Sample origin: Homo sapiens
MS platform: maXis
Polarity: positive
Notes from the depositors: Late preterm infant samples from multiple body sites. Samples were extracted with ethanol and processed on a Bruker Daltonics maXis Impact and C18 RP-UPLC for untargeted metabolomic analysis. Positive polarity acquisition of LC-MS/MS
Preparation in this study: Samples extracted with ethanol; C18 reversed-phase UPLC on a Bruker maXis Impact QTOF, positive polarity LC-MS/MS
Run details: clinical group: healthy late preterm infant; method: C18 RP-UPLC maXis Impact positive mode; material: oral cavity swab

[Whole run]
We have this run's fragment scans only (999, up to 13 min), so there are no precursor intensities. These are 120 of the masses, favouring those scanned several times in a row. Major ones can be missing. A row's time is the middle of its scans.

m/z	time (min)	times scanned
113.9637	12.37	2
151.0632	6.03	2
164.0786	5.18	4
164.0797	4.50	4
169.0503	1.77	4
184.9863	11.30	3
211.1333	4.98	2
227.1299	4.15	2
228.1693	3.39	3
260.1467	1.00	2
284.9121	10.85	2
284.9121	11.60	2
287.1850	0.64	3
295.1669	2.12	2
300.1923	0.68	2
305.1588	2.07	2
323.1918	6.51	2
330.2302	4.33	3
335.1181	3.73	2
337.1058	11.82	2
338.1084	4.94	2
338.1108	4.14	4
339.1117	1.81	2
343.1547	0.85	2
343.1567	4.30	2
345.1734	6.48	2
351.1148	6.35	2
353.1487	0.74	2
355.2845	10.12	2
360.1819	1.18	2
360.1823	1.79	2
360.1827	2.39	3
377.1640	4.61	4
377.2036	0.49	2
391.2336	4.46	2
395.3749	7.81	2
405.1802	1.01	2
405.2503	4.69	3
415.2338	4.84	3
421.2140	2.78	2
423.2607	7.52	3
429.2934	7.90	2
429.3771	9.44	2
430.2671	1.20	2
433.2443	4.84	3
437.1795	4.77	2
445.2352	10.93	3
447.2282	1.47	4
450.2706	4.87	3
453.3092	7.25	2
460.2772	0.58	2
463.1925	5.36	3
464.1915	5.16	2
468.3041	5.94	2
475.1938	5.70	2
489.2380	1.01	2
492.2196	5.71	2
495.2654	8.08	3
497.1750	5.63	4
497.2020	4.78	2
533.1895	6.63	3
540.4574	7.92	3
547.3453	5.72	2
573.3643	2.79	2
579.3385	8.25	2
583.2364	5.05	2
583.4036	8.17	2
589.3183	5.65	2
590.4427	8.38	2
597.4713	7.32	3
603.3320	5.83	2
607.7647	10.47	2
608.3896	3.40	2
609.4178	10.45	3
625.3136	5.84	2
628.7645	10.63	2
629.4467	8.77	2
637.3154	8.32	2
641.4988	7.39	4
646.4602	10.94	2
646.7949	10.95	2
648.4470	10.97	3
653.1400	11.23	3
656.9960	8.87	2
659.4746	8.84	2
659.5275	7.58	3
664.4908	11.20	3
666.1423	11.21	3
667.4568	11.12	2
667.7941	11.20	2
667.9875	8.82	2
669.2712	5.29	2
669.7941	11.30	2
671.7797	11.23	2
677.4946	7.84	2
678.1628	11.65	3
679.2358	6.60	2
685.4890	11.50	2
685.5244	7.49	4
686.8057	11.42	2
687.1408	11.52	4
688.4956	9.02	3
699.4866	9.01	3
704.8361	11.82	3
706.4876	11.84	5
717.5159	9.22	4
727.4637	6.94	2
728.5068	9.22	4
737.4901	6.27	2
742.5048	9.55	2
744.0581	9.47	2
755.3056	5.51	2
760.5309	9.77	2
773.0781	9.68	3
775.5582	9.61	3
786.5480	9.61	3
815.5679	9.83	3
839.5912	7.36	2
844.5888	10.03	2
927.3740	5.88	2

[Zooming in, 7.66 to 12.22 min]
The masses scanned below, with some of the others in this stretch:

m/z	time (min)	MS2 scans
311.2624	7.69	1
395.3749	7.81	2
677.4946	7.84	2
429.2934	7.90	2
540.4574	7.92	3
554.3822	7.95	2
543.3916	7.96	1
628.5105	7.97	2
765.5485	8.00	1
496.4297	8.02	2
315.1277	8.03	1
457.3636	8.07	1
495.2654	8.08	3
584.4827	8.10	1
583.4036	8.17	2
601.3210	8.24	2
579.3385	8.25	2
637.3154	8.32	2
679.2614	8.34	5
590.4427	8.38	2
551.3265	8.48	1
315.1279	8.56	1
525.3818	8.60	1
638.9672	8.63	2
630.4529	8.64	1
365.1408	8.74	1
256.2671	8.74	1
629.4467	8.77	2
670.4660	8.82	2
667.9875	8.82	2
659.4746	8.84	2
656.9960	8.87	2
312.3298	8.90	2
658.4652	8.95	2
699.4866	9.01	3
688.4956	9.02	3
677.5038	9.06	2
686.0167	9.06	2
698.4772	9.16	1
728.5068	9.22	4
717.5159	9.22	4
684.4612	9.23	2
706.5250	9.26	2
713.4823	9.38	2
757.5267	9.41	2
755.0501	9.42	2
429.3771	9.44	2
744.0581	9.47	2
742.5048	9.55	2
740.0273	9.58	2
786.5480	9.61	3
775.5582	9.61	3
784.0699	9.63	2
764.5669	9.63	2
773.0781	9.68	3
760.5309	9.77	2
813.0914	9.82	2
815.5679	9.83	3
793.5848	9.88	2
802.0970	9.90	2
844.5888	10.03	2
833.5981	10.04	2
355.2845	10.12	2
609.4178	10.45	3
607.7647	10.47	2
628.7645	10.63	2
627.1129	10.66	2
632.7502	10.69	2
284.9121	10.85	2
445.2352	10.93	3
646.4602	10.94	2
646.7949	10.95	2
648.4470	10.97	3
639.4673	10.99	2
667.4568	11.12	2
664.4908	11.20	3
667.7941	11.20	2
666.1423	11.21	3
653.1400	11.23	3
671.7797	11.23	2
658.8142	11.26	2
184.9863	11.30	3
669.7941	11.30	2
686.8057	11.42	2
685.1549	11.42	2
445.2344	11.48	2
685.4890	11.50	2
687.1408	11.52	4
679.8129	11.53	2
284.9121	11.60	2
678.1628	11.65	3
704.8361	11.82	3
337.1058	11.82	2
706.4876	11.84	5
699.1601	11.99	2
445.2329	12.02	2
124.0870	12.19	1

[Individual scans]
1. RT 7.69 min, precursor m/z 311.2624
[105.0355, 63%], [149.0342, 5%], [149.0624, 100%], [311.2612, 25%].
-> Best ion formula, uncertain: C19H35O3+. Another ion of the same compound would help confirm this. Much of the strong signal is not assigned to this ion.

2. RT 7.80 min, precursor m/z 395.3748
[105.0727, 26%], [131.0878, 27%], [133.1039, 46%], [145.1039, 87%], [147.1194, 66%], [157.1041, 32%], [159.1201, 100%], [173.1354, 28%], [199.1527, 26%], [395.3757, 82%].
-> Unknown.

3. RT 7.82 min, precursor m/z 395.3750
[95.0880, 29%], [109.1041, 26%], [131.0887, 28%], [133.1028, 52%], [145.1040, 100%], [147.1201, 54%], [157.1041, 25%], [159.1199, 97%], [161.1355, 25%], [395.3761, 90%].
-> No confident match or formula.

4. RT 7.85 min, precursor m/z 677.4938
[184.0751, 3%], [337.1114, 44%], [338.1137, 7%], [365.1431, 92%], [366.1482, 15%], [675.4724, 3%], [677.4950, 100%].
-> Best ion formula, uncertain: C38H70NaO8+. Another ion of the same compound would help confirm this. Much of the strong signal is not assigned to this ion.

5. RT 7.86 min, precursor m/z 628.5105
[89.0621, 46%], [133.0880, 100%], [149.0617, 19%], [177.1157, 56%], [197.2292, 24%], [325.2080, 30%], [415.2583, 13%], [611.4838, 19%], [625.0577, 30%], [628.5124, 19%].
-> Losses from the precursor: NH3 to 611.4838.

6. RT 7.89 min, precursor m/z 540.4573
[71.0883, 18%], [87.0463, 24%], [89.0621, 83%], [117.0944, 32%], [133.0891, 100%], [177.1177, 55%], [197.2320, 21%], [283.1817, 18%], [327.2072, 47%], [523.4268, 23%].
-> Losses from the precursor: NH3 to 523.4268. Best ion formula, uncertain: C32H62NO5+. A better scan would help confirm this. Much of the strong signal is not assigned to this ion.

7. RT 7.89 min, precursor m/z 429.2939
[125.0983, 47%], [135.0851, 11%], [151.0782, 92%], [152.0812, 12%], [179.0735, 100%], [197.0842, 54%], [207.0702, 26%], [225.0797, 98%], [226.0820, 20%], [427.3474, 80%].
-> Small ions: 125.0983 C8H13O+.

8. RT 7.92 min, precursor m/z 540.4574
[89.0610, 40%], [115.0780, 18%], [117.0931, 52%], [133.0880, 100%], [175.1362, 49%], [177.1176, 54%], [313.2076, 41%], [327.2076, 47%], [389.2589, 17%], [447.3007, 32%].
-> Best ion formula, uncertain: C32H62NO5+. A better scan would help confirm this.

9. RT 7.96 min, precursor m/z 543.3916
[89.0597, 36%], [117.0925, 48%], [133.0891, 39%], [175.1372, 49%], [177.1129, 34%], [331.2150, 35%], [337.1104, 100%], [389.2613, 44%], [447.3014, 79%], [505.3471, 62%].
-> Small ions: 89.0597 C4H9O2+. Often a marker: 89.0597 (polyethylene glycol unit); isomers are possible.

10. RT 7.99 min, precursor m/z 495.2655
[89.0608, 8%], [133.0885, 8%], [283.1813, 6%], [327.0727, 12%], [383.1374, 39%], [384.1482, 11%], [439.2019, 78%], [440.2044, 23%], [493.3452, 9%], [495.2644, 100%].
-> Losses from the precursor: C4H8 to 439.2019. [M+H]+ of C30H39O4P; best candidate, uncertain: tris(4-tert-butylphenyl) phosphate, CC(C)(C)c1ccc(OP(=O)(Oc2ccc(C(C)(C)C)cc2)Oc2ccc(C(C)(C)C)cc2)cc1.

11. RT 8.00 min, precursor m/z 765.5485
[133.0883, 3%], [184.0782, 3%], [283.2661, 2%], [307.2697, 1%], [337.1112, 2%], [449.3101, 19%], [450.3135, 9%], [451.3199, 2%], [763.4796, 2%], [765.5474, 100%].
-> Best ion formula, uncertain: C42H79NaO8P+. Another ion of the same compound would help confirm this.

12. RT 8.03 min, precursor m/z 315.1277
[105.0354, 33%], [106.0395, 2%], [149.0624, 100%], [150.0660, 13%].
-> Best ion formula, uncertain: C18H19O5+. Much of the strong signal is not assigned to this ion.

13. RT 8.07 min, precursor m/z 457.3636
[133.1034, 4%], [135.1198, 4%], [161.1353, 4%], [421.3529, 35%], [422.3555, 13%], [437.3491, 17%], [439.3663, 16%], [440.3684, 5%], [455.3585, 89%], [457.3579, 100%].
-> Best ion formula, uncertain: C30H47O3+. What was isolated is the M+2 isotope of that ion.

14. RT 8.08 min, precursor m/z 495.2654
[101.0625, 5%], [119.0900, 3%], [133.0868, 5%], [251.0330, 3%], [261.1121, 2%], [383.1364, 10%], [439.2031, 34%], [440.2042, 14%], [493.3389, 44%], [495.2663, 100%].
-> Losses from the precursor: C4H8 to 439.2031. Best ion formula, uncertain: C30H40O4P+. A better scan would help confirm this.

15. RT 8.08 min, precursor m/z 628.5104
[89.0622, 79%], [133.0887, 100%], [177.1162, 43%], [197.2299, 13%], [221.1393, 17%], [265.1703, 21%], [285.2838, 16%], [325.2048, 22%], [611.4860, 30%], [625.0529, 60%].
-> Losses from the precursor: NH3 to 611.4860.

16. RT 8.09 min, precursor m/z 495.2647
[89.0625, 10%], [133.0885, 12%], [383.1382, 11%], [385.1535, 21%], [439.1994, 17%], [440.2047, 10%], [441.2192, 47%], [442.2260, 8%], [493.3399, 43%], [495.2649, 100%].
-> Losses from the precursor: C4H8 to 439.1994. Best ion formula, uncertain: C30H40O4P+. A better scan would help confirm this.

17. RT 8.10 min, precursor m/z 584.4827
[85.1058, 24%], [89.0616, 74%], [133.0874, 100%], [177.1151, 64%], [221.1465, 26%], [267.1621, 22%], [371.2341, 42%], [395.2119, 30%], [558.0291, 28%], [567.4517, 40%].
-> Losses from the precursor: NH3 to 567.4517. Best ion formula, uncertain: C30H66NO9+. A better scan would help confirm this.

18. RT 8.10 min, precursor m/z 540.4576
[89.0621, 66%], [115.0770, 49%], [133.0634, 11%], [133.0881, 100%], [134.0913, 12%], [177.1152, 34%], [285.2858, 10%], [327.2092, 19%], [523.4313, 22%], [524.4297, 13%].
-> Losses from the precursor: NH3 to 523.4313. Best ion formula, uncertain: C32H62NO5+. A better scan would help confirm this.

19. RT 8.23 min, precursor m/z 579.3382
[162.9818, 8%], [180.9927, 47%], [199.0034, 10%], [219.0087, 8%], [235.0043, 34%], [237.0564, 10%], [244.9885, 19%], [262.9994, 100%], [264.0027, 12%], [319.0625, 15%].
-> Best ion formula, uncertain: C28H52O10P+. A better scan would help confirm this.

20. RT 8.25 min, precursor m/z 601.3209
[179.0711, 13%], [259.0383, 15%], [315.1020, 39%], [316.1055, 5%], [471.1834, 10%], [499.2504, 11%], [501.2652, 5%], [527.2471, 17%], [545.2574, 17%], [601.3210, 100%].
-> Losses from the precursor: C4H8 to 545.2574. Best ion formula, uncertain: C28H51NaO10P+. A better scan would help confirm this.

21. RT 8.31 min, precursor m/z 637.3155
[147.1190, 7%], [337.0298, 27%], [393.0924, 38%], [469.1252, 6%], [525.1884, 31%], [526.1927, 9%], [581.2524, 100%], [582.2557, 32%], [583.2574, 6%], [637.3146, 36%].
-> Losses from the precursor: C4H8 to 581.2524. Formula candidates: C29H49O15+, score 0.11.

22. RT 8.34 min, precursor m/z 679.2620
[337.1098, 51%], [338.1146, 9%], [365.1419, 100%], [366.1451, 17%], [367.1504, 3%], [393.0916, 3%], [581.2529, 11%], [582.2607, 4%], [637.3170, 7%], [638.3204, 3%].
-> Formula candidates: C33H43O15+, score 0.37.

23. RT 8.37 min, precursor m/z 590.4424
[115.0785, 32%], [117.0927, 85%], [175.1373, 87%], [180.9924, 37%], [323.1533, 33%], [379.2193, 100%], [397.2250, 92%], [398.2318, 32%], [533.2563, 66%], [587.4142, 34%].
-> Unknown.

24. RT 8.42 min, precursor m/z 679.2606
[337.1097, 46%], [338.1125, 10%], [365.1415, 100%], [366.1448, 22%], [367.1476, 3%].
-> Formula candidates: C33H43O15+, score 0.41; C31H44NaO15+, score 0.10.

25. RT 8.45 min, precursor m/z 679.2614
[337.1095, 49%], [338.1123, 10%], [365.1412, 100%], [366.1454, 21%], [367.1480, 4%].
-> Formula candidates: C33H43O15+, score 0.41.

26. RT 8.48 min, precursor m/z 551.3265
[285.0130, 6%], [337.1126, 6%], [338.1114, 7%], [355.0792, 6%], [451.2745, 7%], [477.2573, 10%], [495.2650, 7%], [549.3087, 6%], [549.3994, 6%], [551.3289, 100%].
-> Losses from the precursor: C4H8 to 495.2650. Best ion formula, uncertain: C33H44FN2O4+. A better scan would help confirm this.
Candidates for C33H43FN2O4 [M+H]+, with the chance of each: Cc1nc2c(cc(C3CCC(C)(C)CC3)n2C)c(-c2cc(F)c3c(c2C)CCCO3)c1C(OC(C)(C)C)C(=O)O: 0.27; something else: 0.73

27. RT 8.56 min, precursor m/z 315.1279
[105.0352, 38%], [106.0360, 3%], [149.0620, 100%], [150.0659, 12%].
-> Likely Diethylene glycol dibenzoate, O=C(OCCOCCOC(=O)c1ccccc1)c1ccccc1 or a close isomer (C18H18O5, [M+H]+).
Candidates for C18H18O5 [M+H]+, with the chance of each: Diethylene glycol dibenzoate, O=C(OCCOCCOC(=O)c1ccccc1)c1ccccc1: 0.42; something else: 0.58

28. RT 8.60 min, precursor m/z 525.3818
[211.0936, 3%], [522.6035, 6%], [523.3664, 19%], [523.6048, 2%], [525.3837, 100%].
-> Best ion formula, uncertain: C28H54NaO7+. A better scan would help confirm this.

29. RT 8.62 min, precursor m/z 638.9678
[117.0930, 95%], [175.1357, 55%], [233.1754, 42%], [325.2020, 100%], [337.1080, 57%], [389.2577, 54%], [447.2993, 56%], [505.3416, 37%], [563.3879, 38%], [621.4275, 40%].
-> Small ions: 117.0930 C6H13O2+.

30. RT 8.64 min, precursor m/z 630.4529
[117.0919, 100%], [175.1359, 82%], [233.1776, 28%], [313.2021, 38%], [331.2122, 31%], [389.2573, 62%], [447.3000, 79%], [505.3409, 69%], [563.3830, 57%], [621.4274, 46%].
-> No annotation.

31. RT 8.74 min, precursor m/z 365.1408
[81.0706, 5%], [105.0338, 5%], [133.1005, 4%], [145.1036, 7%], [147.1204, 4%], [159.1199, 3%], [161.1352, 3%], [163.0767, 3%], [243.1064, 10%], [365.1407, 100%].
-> Best ion formula, uncertain: C20H22NaO5+. A better scan would help confirm this.

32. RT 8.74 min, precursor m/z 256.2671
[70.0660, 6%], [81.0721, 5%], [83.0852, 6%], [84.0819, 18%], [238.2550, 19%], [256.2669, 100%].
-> Losses from the precursor: H2O to 238.2550. Best ion formula, uncertain: C16H34NO+.

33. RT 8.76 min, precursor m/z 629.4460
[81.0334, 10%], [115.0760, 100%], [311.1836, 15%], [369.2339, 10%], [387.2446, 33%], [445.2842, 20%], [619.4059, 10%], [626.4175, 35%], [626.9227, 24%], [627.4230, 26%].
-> Not annotated.

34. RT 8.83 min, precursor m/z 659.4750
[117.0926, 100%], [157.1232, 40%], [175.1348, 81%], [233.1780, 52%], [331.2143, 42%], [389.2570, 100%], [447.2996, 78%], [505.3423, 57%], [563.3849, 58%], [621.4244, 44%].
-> Formula candidates: C36H67O10+, score 0.17.

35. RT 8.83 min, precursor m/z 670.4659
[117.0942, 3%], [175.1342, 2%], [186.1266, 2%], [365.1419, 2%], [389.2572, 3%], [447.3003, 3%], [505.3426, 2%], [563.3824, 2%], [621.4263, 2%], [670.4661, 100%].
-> No confident match or formula.

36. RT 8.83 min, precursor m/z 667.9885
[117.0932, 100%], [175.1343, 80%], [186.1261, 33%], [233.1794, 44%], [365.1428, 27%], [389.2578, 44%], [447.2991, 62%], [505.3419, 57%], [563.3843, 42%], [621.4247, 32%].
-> Small ions: 117.0932 C6H13O2+.

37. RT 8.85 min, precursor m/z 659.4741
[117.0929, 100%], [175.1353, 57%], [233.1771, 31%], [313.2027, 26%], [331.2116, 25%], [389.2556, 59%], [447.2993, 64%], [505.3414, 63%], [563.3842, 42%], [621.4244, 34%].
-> Formula candidates: C36H67O10+, score 0.20.

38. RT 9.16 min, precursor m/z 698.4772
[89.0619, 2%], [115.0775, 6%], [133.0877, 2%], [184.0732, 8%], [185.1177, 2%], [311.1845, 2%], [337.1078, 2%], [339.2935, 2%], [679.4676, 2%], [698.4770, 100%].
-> Lipid: PC 30:4 (C38H68NO8P, [M+H]+).

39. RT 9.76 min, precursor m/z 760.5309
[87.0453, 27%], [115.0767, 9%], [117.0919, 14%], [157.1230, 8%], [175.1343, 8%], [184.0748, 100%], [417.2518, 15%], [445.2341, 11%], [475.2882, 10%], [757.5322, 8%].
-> Assigned ions: 117.0919 C6H13O2+, 87.0453 C4H7O2+. Lipid: PC O-36:8 (C44H74NO7P, [M+H]+).

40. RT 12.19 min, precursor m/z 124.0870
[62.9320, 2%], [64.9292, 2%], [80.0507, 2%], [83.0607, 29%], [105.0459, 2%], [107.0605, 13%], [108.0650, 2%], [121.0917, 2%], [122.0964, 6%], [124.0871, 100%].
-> The ion is C6H10N3+. Class: Diazines.

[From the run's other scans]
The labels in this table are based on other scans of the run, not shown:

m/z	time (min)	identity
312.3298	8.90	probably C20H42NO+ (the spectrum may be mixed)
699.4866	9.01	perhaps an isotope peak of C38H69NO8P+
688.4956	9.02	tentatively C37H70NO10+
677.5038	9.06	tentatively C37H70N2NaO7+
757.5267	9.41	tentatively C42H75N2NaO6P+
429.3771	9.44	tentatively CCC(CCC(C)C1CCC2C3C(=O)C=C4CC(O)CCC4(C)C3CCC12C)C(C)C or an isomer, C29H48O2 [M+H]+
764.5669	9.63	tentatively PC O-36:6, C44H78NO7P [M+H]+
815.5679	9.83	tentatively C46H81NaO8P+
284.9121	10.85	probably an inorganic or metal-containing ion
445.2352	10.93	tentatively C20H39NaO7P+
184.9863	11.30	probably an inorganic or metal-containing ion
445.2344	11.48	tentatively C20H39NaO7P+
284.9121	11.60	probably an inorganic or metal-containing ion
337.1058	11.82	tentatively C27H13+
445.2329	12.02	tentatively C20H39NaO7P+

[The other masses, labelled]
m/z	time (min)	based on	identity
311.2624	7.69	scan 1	tentatively C19H35O3+ (the spectrum may be mixed)
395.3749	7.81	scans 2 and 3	unknown
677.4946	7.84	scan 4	tentatively C38H70NaO8+ (the spectrum may be mixed)
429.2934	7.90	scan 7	unknown
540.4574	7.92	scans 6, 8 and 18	tentatively C32H62NO5+ (the spectrum may be mixed)
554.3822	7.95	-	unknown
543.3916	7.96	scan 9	unknown
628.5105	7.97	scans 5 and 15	unknown
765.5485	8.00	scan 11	tentatively C42H79NaO8P+
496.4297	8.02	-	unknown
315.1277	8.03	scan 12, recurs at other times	tentatively C18H19O5+ (the spectrum may be mixed) (perhaps background, or a peak's tail)
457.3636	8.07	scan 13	perhaps an isotope peak of C30H47O3+
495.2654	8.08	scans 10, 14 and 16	tentatively tris(4-tert-butylphenyl) phosphate, C30H39O4P [M+H]+, usually a lab contaminant
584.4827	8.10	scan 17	tentatively C30H66NO9+
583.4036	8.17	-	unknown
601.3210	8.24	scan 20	tentatively C28H51NaO10P+
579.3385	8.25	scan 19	tentatively C28H52O10P+
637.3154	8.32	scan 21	unknown
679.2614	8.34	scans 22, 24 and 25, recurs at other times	unknown (perhaps background, or a peak's tail)
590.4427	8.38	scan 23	unknown
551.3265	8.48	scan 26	tentatively C33H44FN2O4+
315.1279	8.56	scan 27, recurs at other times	likely Diethylene glycol dibenzoate or an isomer, C18H18O5 [M+H]+, usually a lab contaminant (perhaps background, or a peak's tail)
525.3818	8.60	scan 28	tentatively C28H54NaO7+
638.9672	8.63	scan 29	unknown
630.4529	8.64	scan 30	unknown
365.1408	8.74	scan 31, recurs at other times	tentatively C20H22NaO5+ (perhaps background, or a peak's tail)
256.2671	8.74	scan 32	tentatively C16H34NO+
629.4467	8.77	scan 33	unknown
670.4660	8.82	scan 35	unknown
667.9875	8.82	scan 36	unknown
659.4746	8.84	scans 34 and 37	unknown
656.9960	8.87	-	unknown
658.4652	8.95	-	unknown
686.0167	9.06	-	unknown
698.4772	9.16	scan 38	PC 30:4, C38H68NO8P [M+H]+
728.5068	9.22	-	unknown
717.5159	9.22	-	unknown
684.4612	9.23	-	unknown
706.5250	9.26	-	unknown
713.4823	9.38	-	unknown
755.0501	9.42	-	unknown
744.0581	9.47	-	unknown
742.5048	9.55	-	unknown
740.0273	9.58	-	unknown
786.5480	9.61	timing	probably [M+Na]+ of the molecule that gives 764.5669 (tentatively PC O-36:6)
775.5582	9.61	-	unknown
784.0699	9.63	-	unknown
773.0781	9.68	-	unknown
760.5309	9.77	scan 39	PC O-36:8, C44H74NO7P [M+H]+
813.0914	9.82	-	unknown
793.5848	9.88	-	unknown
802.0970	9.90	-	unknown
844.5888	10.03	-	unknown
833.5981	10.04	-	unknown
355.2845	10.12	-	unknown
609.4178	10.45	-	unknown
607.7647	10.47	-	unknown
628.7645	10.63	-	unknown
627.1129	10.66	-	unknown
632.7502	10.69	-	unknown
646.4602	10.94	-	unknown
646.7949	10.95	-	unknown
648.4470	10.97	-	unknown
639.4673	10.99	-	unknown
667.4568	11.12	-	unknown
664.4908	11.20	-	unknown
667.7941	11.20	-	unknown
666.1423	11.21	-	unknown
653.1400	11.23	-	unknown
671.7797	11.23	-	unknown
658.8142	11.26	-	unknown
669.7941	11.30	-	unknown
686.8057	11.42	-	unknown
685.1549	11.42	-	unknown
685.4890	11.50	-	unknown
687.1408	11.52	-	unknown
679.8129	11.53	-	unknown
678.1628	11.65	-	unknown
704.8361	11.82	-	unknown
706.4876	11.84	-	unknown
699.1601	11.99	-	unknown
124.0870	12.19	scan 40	C6H10N3+

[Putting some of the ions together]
- At 9.63 min, 2 masses probably come from one molecule, tentatively PC O-36:6 (C44H78NO7P): 764.5669 [M+H]+ and 786.5480 [M+Na]+.